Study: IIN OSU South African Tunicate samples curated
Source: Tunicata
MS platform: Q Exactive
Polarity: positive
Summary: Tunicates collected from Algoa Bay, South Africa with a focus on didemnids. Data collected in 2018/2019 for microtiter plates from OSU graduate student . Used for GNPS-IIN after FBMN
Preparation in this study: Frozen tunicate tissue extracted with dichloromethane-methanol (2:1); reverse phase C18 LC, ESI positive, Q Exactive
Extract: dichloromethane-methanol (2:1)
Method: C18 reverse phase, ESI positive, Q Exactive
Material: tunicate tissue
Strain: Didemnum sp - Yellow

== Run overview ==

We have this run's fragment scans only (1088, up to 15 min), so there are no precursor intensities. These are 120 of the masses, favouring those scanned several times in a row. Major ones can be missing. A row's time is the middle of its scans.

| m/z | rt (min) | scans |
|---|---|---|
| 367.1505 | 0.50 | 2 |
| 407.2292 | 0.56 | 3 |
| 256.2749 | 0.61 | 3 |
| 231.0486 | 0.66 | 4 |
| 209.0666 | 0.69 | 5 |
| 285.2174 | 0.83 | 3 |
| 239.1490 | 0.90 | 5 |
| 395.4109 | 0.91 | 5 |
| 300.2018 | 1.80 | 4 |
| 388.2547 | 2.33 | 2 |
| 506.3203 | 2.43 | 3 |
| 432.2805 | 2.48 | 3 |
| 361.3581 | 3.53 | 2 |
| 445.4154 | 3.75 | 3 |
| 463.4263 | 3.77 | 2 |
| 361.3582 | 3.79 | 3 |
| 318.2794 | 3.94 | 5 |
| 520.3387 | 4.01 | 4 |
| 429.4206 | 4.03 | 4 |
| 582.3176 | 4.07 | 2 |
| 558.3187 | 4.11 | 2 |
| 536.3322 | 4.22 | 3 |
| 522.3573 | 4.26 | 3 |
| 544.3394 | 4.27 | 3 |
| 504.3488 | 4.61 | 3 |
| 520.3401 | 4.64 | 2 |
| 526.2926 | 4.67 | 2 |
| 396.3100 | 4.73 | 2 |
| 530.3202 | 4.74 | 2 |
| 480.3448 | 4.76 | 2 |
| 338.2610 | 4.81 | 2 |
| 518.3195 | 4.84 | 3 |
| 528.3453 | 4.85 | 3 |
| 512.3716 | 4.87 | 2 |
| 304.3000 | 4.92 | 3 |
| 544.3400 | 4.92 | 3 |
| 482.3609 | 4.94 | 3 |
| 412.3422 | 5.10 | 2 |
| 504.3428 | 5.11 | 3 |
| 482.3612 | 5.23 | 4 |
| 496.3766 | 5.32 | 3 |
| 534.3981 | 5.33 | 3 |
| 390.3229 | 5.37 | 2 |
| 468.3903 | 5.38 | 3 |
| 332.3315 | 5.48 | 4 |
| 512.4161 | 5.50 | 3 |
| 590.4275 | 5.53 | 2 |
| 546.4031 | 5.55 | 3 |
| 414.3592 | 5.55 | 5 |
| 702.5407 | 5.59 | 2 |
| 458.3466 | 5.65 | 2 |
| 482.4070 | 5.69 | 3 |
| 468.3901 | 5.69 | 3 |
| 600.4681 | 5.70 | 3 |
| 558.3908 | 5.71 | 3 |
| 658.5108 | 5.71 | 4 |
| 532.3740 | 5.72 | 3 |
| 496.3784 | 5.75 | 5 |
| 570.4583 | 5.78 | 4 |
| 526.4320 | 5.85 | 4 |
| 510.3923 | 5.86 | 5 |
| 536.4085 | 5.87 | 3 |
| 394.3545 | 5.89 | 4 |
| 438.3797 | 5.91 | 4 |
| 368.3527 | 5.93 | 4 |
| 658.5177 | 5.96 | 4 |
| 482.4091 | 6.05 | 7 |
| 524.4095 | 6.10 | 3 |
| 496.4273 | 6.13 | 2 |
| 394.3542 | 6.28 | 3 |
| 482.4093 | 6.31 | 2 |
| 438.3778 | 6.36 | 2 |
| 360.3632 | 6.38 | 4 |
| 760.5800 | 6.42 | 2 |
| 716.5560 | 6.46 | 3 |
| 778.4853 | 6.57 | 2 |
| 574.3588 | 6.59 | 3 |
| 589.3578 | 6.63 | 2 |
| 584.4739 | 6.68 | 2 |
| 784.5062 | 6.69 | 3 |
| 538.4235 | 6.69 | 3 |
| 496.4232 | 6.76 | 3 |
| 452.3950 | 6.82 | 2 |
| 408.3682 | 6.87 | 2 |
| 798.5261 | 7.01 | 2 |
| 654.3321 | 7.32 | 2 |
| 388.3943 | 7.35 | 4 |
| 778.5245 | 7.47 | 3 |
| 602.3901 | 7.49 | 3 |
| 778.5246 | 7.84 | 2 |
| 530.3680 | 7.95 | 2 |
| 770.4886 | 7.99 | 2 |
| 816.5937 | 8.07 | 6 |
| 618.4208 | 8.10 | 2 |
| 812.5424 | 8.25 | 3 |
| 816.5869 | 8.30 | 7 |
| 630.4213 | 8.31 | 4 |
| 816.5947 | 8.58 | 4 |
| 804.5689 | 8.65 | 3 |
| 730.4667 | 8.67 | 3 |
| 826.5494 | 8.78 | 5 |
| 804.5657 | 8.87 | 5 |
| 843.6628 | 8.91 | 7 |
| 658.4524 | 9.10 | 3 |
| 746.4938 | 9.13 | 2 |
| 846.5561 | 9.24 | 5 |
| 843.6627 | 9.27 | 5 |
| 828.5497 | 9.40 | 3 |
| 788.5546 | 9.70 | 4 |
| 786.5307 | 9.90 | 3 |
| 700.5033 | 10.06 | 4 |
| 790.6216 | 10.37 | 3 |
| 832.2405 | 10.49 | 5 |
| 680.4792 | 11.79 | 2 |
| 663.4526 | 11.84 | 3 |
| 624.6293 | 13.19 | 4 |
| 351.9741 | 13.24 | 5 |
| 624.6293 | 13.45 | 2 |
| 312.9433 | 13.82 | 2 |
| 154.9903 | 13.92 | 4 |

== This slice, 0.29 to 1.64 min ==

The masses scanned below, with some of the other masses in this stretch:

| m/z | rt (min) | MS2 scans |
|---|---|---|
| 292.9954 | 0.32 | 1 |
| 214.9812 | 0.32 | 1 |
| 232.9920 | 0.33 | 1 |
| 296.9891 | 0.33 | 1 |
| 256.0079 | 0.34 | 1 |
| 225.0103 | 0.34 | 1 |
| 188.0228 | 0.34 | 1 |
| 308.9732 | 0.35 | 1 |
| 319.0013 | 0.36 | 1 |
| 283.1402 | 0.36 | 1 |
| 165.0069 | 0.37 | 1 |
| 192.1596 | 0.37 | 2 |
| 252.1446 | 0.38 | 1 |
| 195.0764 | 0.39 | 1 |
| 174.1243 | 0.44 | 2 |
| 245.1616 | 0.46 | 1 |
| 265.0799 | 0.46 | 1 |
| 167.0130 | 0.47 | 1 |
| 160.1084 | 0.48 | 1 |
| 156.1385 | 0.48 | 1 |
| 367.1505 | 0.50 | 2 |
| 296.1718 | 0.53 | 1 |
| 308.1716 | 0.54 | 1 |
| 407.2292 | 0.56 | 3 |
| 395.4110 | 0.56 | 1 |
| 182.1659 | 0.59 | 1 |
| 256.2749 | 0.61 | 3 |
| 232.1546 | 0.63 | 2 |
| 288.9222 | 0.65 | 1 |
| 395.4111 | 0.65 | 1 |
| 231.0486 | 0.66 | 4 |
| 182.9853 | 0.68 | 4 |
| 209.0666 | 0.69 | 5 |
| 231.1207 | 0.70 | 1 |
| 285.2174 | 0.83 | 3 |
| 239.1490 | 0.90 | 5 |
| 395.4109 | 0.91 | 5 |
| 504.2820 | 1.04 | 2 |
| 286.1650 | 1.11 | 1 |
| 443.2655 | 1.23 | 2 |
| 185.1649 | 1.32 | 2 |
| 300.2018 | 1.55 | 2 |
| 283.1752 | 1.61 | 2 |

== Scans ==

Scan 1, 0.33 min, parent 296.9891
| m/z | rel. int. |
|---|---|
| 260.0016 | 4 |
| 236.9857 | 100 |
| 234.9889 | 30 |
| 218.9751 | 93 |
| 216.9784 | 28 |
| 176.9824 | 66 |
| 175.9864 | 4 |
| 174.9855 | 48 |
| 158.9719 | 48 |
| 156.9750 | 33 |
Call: Reads as inorganic or metal-containing ion.

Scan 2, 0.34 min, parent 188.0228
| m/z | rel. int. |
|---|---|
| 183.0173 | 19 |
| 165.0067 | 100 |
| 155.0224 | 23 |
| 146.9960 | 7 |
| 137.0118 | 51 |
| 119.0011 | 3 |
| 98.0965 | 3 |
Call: Likely calcium adduct ion: CaC5H10NO4+.

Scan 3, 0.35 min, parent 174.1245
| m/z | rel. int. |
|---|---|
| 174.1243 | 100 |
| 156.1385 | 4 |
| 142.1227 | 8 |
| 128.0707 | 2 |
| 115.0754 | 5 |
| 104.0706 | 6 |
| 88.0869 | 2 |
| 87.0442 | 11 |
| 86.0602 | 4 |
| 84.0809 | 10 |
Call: Likely formula C7H15N3O2 ([M+H]+, ion C7H16N3O2+).
Fragment ions:
m/z 174.1243 C7H16N3O2+ precursor
m/z 128.0707 C6H10NO2+ (CH6N2 lost)
m/z 115.0754 C6H11O2+ (CH5N3 lost)
m/z 104.0706 C4H10NO2+ (C3H6N2 lost)
m/z 88.0869 C3H10N3+ (C4H6O2 lost)
m/z 87.0442 C4H7O2+ (C3H9N3 lost)
m/z 86.0602 C4H8NO+ (C3H8N2O lost)
m/z 84.0809 C5H10N+ (C2H6N2O2 lost)

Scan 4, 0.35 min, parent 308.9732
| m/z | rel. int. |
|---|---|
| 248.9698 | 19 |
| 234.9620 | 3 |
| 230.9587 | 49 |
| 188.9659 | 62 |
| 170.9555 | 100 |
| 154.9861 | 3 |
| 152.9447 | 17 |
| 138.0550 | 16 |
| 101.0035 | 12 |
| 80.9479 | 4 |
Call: Reads as inorganic or metal-containing ion.

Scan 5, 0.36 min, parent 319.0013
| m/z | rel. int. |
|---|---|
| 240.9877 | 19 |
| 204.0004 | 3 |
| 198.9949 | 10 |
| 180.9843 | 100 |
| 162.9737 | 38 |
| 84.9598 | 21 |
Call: Reads as inorganic or metal-containing ion.

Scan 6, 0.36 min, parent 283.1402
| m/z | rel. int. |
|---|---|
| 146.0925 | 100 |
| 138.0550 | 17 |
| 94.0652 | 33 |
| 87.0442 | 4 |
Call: Ranked ion formulas (unconfirmed): C12H19N4O4+ 0.82. Top candidate: [M+H]+ of C12H18N4O4. Under C12H19N4O4+: fragments: 146.0925 C5H12N3O2+, 138.0550 C7H8NO2+, 94.0652 C6H8N+, 87.0442 C4H7O2+. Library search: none.

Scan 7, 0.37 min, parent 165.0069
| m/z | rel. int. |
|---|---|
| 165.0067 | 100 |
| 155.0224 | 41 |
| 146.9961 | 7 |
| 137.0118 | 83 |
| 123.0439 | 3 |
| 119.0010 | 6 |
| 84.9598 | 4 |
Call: Tentative composition C5H6KN2O2+. Possibly formed in the source.
Fragment ions:
m/z 165.0067 C5H6KN2O2+ precursor
m/z 146.9961 C5H4KN2O+ (H2O lost)
m/z 137.0118 C4H6KN2O+ (CO lost)
m/z 119.0010 C4H4KN2+ (CH2O2 lost)

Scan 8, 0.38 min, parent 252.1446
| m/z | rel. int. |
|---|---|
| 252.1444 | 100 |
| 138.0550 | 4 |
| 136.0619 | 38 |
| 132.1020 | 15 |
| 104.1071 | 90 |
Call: Likely formula C10H22NO6 ([M]+, ion C10H22NO6+).
Fragment ions:
m/z 252.1444 C10H22NO6+ precursor
m/z 138.0550 C7H8NO2+
m/z 132.1020 C6H14NO2+
m/z 104.1071 C5H14NO+
Chance of each structure for C10H22NO6 [M]+:
C[N+](C)(C)CCOC(=O)C(O)C(O)C(O)CO (in silico) (20%)
not listed (80%)

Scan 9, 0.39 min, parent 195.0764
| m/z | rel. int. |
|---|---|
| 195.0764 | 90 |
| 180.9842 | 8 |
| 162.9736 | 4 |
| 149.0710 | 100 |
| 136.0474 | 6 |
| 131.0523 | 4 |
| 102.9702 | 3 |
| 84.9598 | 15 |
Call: Likely formula C9H10N2O3 ([M+H]+, ion C9H11N2O3+).
Fragment ions:
m/z 195.0764 C9H11N2O3+ precursor
m/z 149.0710 C8H9N2O+ (CH2O2 lost)
Chance of each structure for C9H10N2O3 [M+H]+:
2-[(6-methylpyridine-3-carbonyl)amino]acetic acid, Cc1ccc(C(=O)NCC(=O)O)cn1 (in silico) (14%)
2-[(5-methylpyridine-3-carbonyl)amino]acetic acid, Cc1cncc(C(=O)NCC(=O)O)c1 (12%)
not listed (74%)

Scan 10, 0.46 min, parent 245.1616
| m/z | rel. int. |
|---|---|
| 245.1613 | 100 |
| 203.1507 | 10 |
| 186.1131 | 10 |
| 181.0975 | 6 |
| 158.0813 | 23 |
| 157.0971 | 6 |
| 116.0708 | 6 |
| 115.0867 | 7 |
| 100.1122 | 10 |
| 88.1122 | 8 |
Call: Likely formula C10H20N4O3 ([M+H]+, ion C10H21N4O3+). Class: Carboxylic acids and derivatives.
Fragment ions:
m/z 245.1613 C10H21N4O3+ precursor
m/z 203.1507 C8H19N4O2+ (C2H2O lost)
m/z 186.1131 C9H16NO3+ (CH5N3 lost)
m/z 181.0975 C9H13N2O2+
m/z 158.0813 C7H12NO3+ (C3H9N3 lost)
m/z 157.0971 C7H13N2O2+ (C3H8N2O lost)
m/z 116.0708 C5H10NO2+
m/z 115.0867 C5H11N2O+
m/z 100.1122 C6H14N+
m/z 88.1122 C5H14N+
Chance of each structure for C10H20N4O3 [M+H]+:
CC(=O)NC(CCCNC(=N)N(C)C)C(=O)O (in silico) (11%)
CCNC(N)=NCCCC(NC(C)=O)C(=O)O (7%)
CN=C(NC)NCCCC(NC(C)=O)C(=O)O (in silico) (4%)
not listed (78%)

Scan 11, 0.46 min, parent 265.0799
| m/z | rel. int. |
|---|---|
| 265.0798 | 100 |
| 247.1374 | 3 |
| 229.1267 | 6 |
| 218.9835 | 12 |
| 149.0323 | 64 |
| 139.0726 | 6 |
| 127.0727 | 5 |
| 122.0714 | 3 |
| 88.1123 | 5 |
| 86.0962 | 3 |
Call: Tentatively Thymidine, Cc1cn(C2CC(O)C(CO)O2)c(=O)[nH]c1=O (C10H14N2O5, [M+Na]+).
Fragment ions:
m/z 265.0798 C10H14N2NaO5+ precursor
m/z 149.0323 C5H6N2NaO2+
m/z 139.0726 C6H12NaO2+
m/z 86.0962 C5H12N+
Chance of each structure for C10H14N2O5 [M+Na]+:
Thymidine, Cc1cn(C2CC(O)C(CO)O2)c(=O)[nH]c1=O (53%)
Cc1cn(C2OCC(O)C2CO)c(=O)nc1O (4%)
not listed (43%)

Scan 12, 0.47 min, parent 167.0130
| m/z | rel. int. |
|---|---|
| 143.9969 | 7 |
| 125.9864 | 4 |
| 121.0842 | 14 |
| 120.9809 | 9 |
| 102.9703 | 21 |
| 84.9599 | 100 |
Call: Reads as inorganic or metal-containing ion.

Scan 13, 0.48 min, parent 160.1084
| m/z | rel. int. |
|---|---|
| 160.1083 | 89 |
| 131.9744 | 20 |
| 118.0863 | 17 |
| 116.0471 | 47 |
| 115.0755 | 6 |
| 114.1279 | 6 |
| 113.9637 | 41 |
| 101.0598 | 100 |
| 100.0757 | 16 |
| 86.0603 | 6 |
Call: Likely formula C6H13N3O2 ([M+H]+, ion C6H14N3O2+).
Fragment ions:
m/z 160.1083 C6H14N3O2+ precursor
m/z 118.0863 C5H12NO2+ (CH2N2 lost)
m/z 101.0598 C5H9O2+ (CH5N3 lost)
m/z 100.0757 C5H10NO+ (CH4N2O lost)
m/z 86.0603 C4H8NO+ (C2H6N2O lost)
Chance of each structure for C6H13N3O2 [M+H]+:
Guanidinobutyric acid methyl ester, COC(=O)CCCNC(=N)N (36%)
delta-guanidinovaleric acid, N=C(N)NCCCCC(=O)O (7%)
not listed (57%)

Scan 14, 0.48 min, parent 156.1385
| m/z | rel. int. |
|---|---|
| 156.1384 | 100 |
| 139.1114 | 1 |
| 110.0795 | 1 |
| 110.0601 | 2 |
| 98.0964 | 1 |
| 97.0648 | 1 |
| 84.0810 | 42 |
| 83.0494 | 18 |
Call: Tentatively Triacetonamine, CC1(C)CC(=O)CC(C)(C)N1 (C9H17NO, [M+H]+).
Fragment ions:
m/z 156.1384 C9H18NO+ precursor
m/z 84.0810 C5H10N+ (C4H8O lost)
m/z 83.0494 C5H7O+ (C4H11N lost)
Chance of each structure for C9H17NO [M+H]+:
Triacetonamine, CC1(C)CC(=O)CC(C)(C)N1 (64%)
8-amino-2-methyloct-2-en-4-one, CC(C)=CC(=O)CCCCN (7%)
not listed (29%)

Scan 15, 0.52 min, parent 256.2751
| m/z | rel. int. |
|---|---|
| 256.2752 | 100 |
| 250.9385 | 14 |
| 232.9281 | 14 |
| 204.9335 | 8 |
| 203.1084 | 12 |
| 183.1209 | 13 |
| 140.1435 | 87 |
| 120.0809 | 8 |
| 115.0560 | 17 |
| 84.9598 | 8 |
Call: Likely formula C15H33N3 ([M+H]+, ion C15H34N3+). This scan alone may not settle the call.
Fragment ions:
m/z 256.2752 C15H34N3+ precursor
m/z 140.1435 C9H18N+

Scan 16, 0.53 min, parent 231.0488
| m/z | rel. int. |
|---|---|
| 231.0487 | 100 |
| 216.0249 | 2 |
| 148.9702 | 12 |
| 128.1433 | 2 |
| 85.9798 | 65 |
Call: Reads as inorganic or metal-containing ion.

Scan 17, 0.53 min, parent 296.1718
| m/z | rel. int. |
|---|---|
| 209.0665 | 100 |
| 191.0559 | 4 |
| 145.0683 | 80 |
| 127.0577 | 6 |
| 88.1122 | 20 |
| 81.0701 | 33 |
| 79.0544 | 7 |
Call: Low-mass fragments fit 88.1122 C5H14N+, 81.0701 C6H9+, 79.0544 C6H7+. Formula: undetermined. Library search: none.

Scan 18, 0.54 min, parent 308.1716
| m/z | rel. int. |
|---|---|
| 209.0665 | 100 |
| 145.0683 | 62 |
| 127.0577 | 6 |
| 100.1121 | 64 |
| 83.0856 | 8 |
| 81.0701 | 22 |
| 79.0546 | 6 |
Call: Low-mass fragments fit 100.1121 C6H14N+, 83.0856 C6H11+, 81.0701 C6H9+, 79.0546 C6H7+. Ranked ion formulas (unconfirmed): C14H30NO2S2+ 0.17. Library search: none.

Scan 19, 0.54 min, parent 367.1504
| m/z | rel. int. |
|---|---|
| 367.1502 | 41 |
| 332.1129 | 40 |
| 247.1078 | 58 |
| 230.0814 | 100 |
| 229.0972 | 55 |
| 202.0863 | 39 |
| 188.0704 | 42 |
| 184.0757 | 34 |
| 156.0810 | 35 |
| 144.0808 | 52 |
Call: Precursor loses H2O + NH3 to 332.1129. Ranked ion formulas (unconfirmed): C17H23N2O7+ 0.92. Top candidate: [M+H]+ of C17H22N2O7. Under C17H23N2O7+: fragment formulas: 332.1129 C17H18NO6+, 247.1078 C13H15N2O3+, 230.0814 C13H12NO3+, 229.0972 C13H13N2O2+, 202.0863 C12H12NO2+, 188.0704 C11H10NO2+, 156.0810 C11H10N+, 144.0808 C10H10N+. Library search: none.

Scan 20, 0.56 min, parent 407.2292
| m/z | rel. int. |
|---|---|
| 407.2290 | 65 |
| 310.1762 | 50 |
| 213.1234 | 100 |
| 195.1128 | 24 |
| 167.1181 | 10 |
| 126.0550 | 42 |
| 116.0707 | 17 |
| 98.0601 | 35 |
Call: Likely formula C20H30N4O5 ([M+H]+, ion C20H31N4O5+).
Fragment ions:
m/z 407.2290 C20H31N4O5+ precursor
m/z 310.1762 C15H24N3O4+ (C5H7NO lost)
m/z 213.1234 C10H17N2O3+
m/z 195.1128 C10H15N2O2+
m/z 167.1181 C9H15N2O+
m/z 126.0550 C6H8NO2+
m/z 116.0707 C5H10NO2+
m/z 98.0601 C5H8NO+
Chance of each structure for C20H30N4O5 [M+H]+:
O=C(O)C1CCCN1C(=O)C1CCCN1C(=O)C1CCCN1C(=O)C1CCCN1 (in silico) (22%)
O=C(OC(=O)C1CCCN1C(=O)C1CCCN1)C1CCCN1C(=O)C1CCCN1 (4%)
not listed (74%)

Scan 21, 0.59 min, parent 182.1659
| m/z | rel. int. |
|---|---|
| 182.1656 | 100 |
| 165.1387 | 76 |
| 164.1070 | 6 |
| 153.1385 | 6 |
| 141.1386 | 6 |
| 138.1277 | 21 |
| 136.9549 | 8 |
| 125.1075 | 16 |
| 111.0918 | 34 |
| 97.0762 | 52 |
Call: Likely formula C10H19N3 ([M+H]+, ion C10H20N3+).
Fragment ions:
m/z 182.1656 C10H20N3+ precursor
m/z 165.1387 C10H17N2+ (NH3 lost)
m/z 153.1385 C9H17N2+ (CH3N lost)
m/z 141.1386 C8H17N2+ (C2H3N lost)
m/z 138.1277 C9H16N+ (CH4N2 lost)
m/z 125.1075 C7H13N2+ (C3H7N lost)
m/z 111.0918 C6H11N2+ (C4H9N lost)
m/z 97.0762 C5H9N2+ (C5H11N lost)

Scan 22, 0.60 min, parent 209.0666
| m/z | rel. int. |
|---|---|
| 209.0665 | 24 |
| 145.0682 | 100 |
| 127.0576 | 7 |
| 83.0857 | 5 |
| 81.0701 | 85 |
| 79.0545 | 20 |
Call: Likely formula C8H16O2S2 ([M+H]+, ion C8H17O2S2+).
Fragment ions:
m/z 209.0665 C8H17O2S2+ precursor
m/z 145.0682 C7H13OS+ (CH4OS lost)
m/z 127.0576 C7H11S+
m/z 83.0857 C6H11+
m/z 81.0701 C6H9+
m/z 79.0545 C6H7+

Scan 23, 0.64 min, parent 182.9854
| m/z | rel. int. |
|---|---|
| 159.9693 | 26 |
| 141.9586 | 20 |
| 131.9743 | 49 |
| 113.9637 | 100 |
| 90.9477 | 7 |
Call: Reads as inorganic or metal-containing ion.

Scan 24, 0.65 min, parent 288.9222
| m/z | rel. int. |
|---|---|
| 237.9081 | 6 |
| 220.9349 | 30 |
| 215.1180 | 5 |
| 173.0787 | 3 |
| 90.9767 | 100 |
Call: Reads as inorganic or metal-containing ion.

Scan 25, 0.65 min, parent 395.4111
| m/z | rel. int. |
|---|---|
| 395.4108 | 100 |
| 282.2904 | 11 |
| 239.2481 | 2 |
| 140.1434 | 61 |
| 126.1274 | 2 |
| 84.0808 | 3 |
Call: Likely HALS: 61260-55-7, CC1(C)CC(NCCCCCCNC2CC(C)(C)NC(C)(C)C2)CC(C)(C)N1 (C24H50N4, [M+H]+).
Fragment ions:
m/z 395.4108 C24H51N4+ precursor
m/z 282.2904 C17H36N3+
m/z 140.1434 C9H18N+ (piece *C1CC(C)(C)NC(C)(C)C1)
m/z 84.0808 C5H10N+ tetrahydropyridinium (piperidine type)
Chance of each structure for C24H50N4 [M+H]+:
HALS: 61260-55-7, CC1(C)CC(NCCCCCCNC2CC(C)(C)NC(C)(C)C2)CC(C)(C)N1 (74%)
CC1NC(C)(C)CC(NCCCCCCNC2CC(C)(C)NC(C)C2C)C1C (5%)
not listed (21%)

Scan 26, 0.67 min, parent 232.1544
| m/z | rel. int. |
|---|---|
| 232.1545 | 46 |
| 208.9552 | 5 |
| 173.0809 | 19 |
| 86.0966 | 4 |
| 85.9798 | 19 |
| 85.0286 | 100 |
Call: Lipid: CAR 4:0 (C11H21NO4, [M+H]+). The spectrum gives chain length, not branching or attachment site.
Fragment ions:
m/z 232.1545 C11H22NO4+ precursor
m/z 173.0809 C8H13O4+ (C3H9N lost)
m/z 86.0966 C5H12N+
m/z 85.0286 C4H5O2+

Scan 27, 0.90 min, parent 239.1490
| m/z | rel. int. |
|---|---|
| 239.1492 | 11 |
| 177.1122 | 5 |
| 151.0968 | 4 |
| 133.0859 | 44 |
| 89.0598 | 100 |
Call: Likely pentaethylene glycol, OCCOCCOCCOCCOCCO (C10H22O6, [M+H]+). Class: Organooxygen compounds.
Fragment ions:
m/z 239.1492 C10H23O6+ precursor
m/z 177.1122 C8H17O4+ (piece *CCOCCOCCOCCO)
m/z 133.0859 C6H13O3+ (piece *CCOCCOCCO)
m/z 89.0598 C4H9O2+ (piece *CCOCCO)
Chance of each structure for C10H22O6 [M+H]+:
pentaethylene glycol, OCCOCCOCCOCCOCCO (89%)
not listed (11%)

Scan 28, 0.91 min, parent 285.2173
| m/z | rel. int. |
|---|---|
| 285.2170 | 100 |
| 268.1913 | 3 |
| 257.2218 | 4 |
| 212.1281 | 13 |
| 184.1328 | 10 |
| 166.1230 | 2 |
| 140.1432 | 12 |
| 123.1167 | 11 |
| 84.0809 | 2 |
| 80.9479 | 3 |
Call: Tentative composition C15H29N2O3+.
Fragment ions:
m/z 285.2170 C15H29N2O3+ precursor
m/z 268.1913 C15H26NO3+ (NH3 lost)
m/z 257.2218 C14H29N2O2+ (CO lost)
m/z 212.1281 C11H18NO3+ (C4H11N lost)
m/z 184.1328 C10H18NO2+
m/z 166.1230 C10H16NO+
m/z 140.1432 C9H18N+
m/z 123.1167 C9H15+
m/z 84.0809 C5H10N+

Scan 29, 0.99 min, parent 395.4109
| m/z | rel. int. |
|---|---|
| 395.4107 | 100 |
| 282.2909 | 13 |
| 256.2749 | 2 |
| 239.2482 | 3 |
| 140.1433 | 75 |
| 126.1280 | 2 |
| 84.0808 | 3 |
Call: Likely HALS: 61260-55-7, CC1(C)CC(NCCCCCCNC2CC(C)(C)NC(C)(C)C2)CC(C)(C)N1 (C24H50N4, [M+H]+).
Fragment ions:
m/z 395.4107 C24H51N4+ precursor
m/z 282.2909 C17H36N3+
m/z 239.2482 C15H31N2+ (piece *CCCCCCNC1CC(C)(C)NC(C)(C)C1)
m/z 140.1433 C9H18N+ (piece *C1CC(C)(C)NC(C)(C)C1)
m/z 84.0808 C5H10N+ tetrahydropyridinium (piperidine type)
Chance of each structure for C24H50N4 [M+H]+:
HALS: 61260-55-7, CC1(C)CC(NCCCCCCNC2CC(C)(C)NC(C)(C)C2)CC(C)(C)N1 (74%)
CC1NC(C)(C)CC(NCCCCCCNC2CC(C)(C)NC(C)C2C)C1C (5%)
not listed (21%)

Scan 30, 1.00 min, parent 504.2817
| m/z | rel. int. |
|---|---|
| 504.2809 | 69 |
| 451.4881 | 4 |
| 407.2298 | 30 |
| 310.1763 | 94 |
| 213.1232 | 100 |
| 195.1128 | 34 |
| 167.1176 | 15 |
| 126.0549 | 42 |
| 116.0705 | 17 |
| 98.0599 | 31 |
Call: [M+H]+ of C25H37N5O6; a weak lead is O=C(O)C1CCCN1C(=O)C1CCCN1C(=O)C1CCCN1C(=O)C1CCCN1C(=O)C1CCCN1 or something close to it.
Fragment ions:
m/z 504.2809 C25H38N5O6+ precursor
m/z 407.2298 C20H31N4O5+ (C5H7NO lost)
m/z 310.1763 C15H24N3O4+
m/z 213.1232 C10H17N2O3+
m/z 195.1128 C10H15N2O2+
m/z 167.1176 C9H15N2O+
m/z 126.0549 C6H8NO2+
m/z 116.0705 C5H10NO2+
m/z 98.0599 C5H8NO+

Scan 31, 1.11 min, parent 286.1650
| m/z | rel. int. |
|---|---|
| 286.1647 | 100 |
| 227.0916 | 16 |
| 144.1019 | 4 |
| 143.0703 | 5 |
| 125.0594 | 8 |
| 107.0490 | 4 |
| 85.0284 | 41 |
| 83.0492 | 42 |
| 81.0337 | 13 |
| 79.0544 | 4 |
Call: Fragments are those of a acylcarnitine. Mass fits CAR 7:2;O, C14H23NO5, as [M+H]+.
Fragment ions:
m/z 286.1647 C14H24NO5+ precursor
m/z 227.0916 C11H15O5+ (C3H9N lost)
m/z 144.1019 C7H14NO2+
m/z 143.0703 C7H11O3+
m/z 125.0594 C7H9O2+
m/z 107.0490 C7H7O+
m/z 85.0284 C4H5O2+
m/z 83.0492 C5H7O+
m/z 81.0337 C5H5O+
m/z 79.0544 C6H7+

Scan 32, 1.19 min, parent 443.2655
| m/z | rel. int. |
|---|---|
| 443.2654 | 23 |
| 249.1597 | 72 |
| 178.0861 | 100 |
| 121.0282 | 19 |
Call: Likely formula C24H34N4O4 ([M+H]+, ion C24H35N4O4+).
Fragment ions:
m/z 443.2654 C24H35N4O4+ precursor
m/z 249.1597 C14H21N2O2+
m/z 178.0861 C10H12NO2+
m/z 121.0282 C7H5O2+
Chance of each structure for C24H34N4O4 [M+H]+:
O=C(NCCCNCCCCNCCCNC(=O)c1ccccc1O)c1ccccc1O (23%)
O=C(NCCCNCCCCNCCCNC(=O)c1ccc(O)cc1)c1ccc(O)cc1 (in silico) (9%)
not listed (68%)

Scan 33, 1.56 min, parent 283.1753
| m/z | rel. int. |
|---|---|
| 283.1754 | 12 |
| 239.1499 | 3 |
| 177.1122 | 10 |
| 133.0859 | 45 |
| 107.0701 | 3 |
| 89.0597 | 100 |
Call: Level 2: Hexaethylene glycol | C12H26O7 | [M+H]+ | OCCOCCOCCOCCOCCOCCO.
Fragment ions:
m/z 283.1754 C12H27O7+ precursor
m/z 239.1499 C10H23O6+ (C2H4O lost)
m/z 177.1122 C8H17O4+ (piece *CCOCCOCCOCCO)
m/z 133.0859 C6H13O3+ (piece *CCOCCOCCO)
m/z 89.0597 C4H9O2+ (piece *CCOCCO)

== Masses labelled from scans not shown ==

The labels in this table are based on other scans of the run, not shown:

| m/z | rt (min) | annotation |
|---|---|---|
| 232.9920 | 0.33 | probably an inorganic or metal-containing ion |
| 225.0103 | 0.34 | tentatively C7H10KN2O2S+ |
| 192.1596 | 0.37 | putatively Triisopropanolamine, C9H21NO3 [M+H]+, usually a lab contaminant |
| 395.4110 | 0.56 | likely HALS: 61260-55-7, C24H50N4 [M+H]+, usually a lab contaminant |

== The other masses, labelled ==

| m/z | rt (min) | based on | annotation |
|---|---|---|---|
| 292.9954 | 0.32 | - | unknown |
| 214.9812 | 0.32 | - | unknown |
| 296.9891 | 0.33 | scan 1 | probably an inorganic or metal-containing ion |
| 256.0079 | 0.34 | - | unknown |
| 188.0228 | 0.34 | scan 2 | probably a calcium adduct ion |
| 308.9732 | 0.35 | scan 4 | probably an inorganic or metal-containing ion |
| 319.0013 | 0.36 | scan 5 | probably an inorganic or metal-containing ion |
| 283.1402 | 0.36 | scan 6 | unknown |
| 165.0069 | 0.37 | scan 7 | tentatively C5H6KN2O2+ |
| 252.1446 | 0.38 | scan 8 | probably C10H22NO6 [M]+ |
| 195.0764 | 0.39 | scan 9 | probably C9H10N2O3 [M+H]+ |
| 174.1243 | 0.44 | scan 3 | probably C7H15N3O2 [M+H]+ |
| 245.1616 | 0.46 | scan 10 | probably C10H20N4O3 [M+H]+ |
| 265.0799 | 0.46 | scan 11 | tentatively Thymidine, C10H14N2O5 [M+Na]+ |
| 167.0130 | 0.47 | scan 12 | probably an inorganic or metal-containing ion |
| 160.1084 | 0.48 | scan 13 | probably C6H13N3O2 [M+H]+ |
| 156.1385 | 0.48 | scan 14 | tentatively Triacetonamine, C9H17NO [M+H]+, usually a lab contaminant |
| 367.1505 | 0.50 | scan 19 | unknown |
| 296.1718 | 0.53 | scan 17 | unknown |
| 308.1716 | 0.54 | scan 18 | unknown |
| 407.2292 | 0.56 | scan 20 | probably C20H30N4O5 [M+H]+ |
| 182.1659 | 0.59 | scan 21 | probably C10H19N3 [M+H]+ |
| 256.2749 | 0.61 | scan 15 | probably C15H33N3 [M+H]+ |
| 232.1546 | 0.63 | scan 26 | CAR 4:0, C11H21NO4 [M+H]+ |
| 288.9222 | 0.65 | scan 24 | probably an inorganic or metal-containing ion |
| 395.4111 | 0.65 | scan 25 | likely HALS: 61260-55-7, C24H50N4 [M+H]+, usually a lab contaminant |
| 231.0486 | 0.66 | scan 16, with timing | probably [M+Na]+ of the molecule that gives 209.0666 (C8H16O2S2) |
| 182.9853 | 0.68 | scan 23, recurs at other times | probably an inorganic or metal-containing ion (perhaps background, or a peak's tail) |
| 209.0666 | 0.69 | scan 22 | probably C8H16O2S2 [M+H]+ |
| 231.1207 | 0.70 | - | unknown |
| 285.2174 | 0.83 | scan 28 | tentatively C15H29N2O3+ |
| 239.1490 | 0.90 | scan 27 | likely pentaethylene glycol, C10H22O6 [M+H]+, usually a lab contaminant |
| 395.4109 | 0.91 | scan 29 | likely HALS: 61260-55-7, C24H50N4 [M+H]+, usually a lab contaminant |
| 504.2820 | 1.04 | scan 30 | tentatively O=C(O)C1CCCN1C(=O)C1CCCN1C(=O)C1CCCN1C(=O)C1CCCN1C(=O)C1CCCN1 or an isomer, C25H37N5O6 [M+H]+ |
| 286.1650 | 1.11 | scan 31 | CAR 7:2;O, C14H23NO5 [M+H]+ |
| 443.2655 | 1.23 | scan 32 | probably C24H34N4O4 [M+H]+ |
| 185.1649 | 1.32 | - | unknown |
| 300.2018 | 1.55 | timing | probably [M+NH4]+ of the molecule that gives 283.1752 (putatively Hexaethylene glycol), usually a lab contaminant |
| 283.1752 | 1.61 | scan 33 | putatively Hexaethylene glycol, C12H26O7 [M+H]+, usually a lab contaminant |

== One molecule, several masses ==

- At 0.69 min, 2 masses probably come from one molecule, C8H16O2S2: 209.0666 [M+H]+ and 231.0486 [M+Na]+.
- At 1.61 min, 2 masses probably come from one molecule, putatively Hexaethylene glycol (C12H26O7), usually a lab contaminant: 283.1752 [M+H]+ and 300.2018 [M+NH4]+.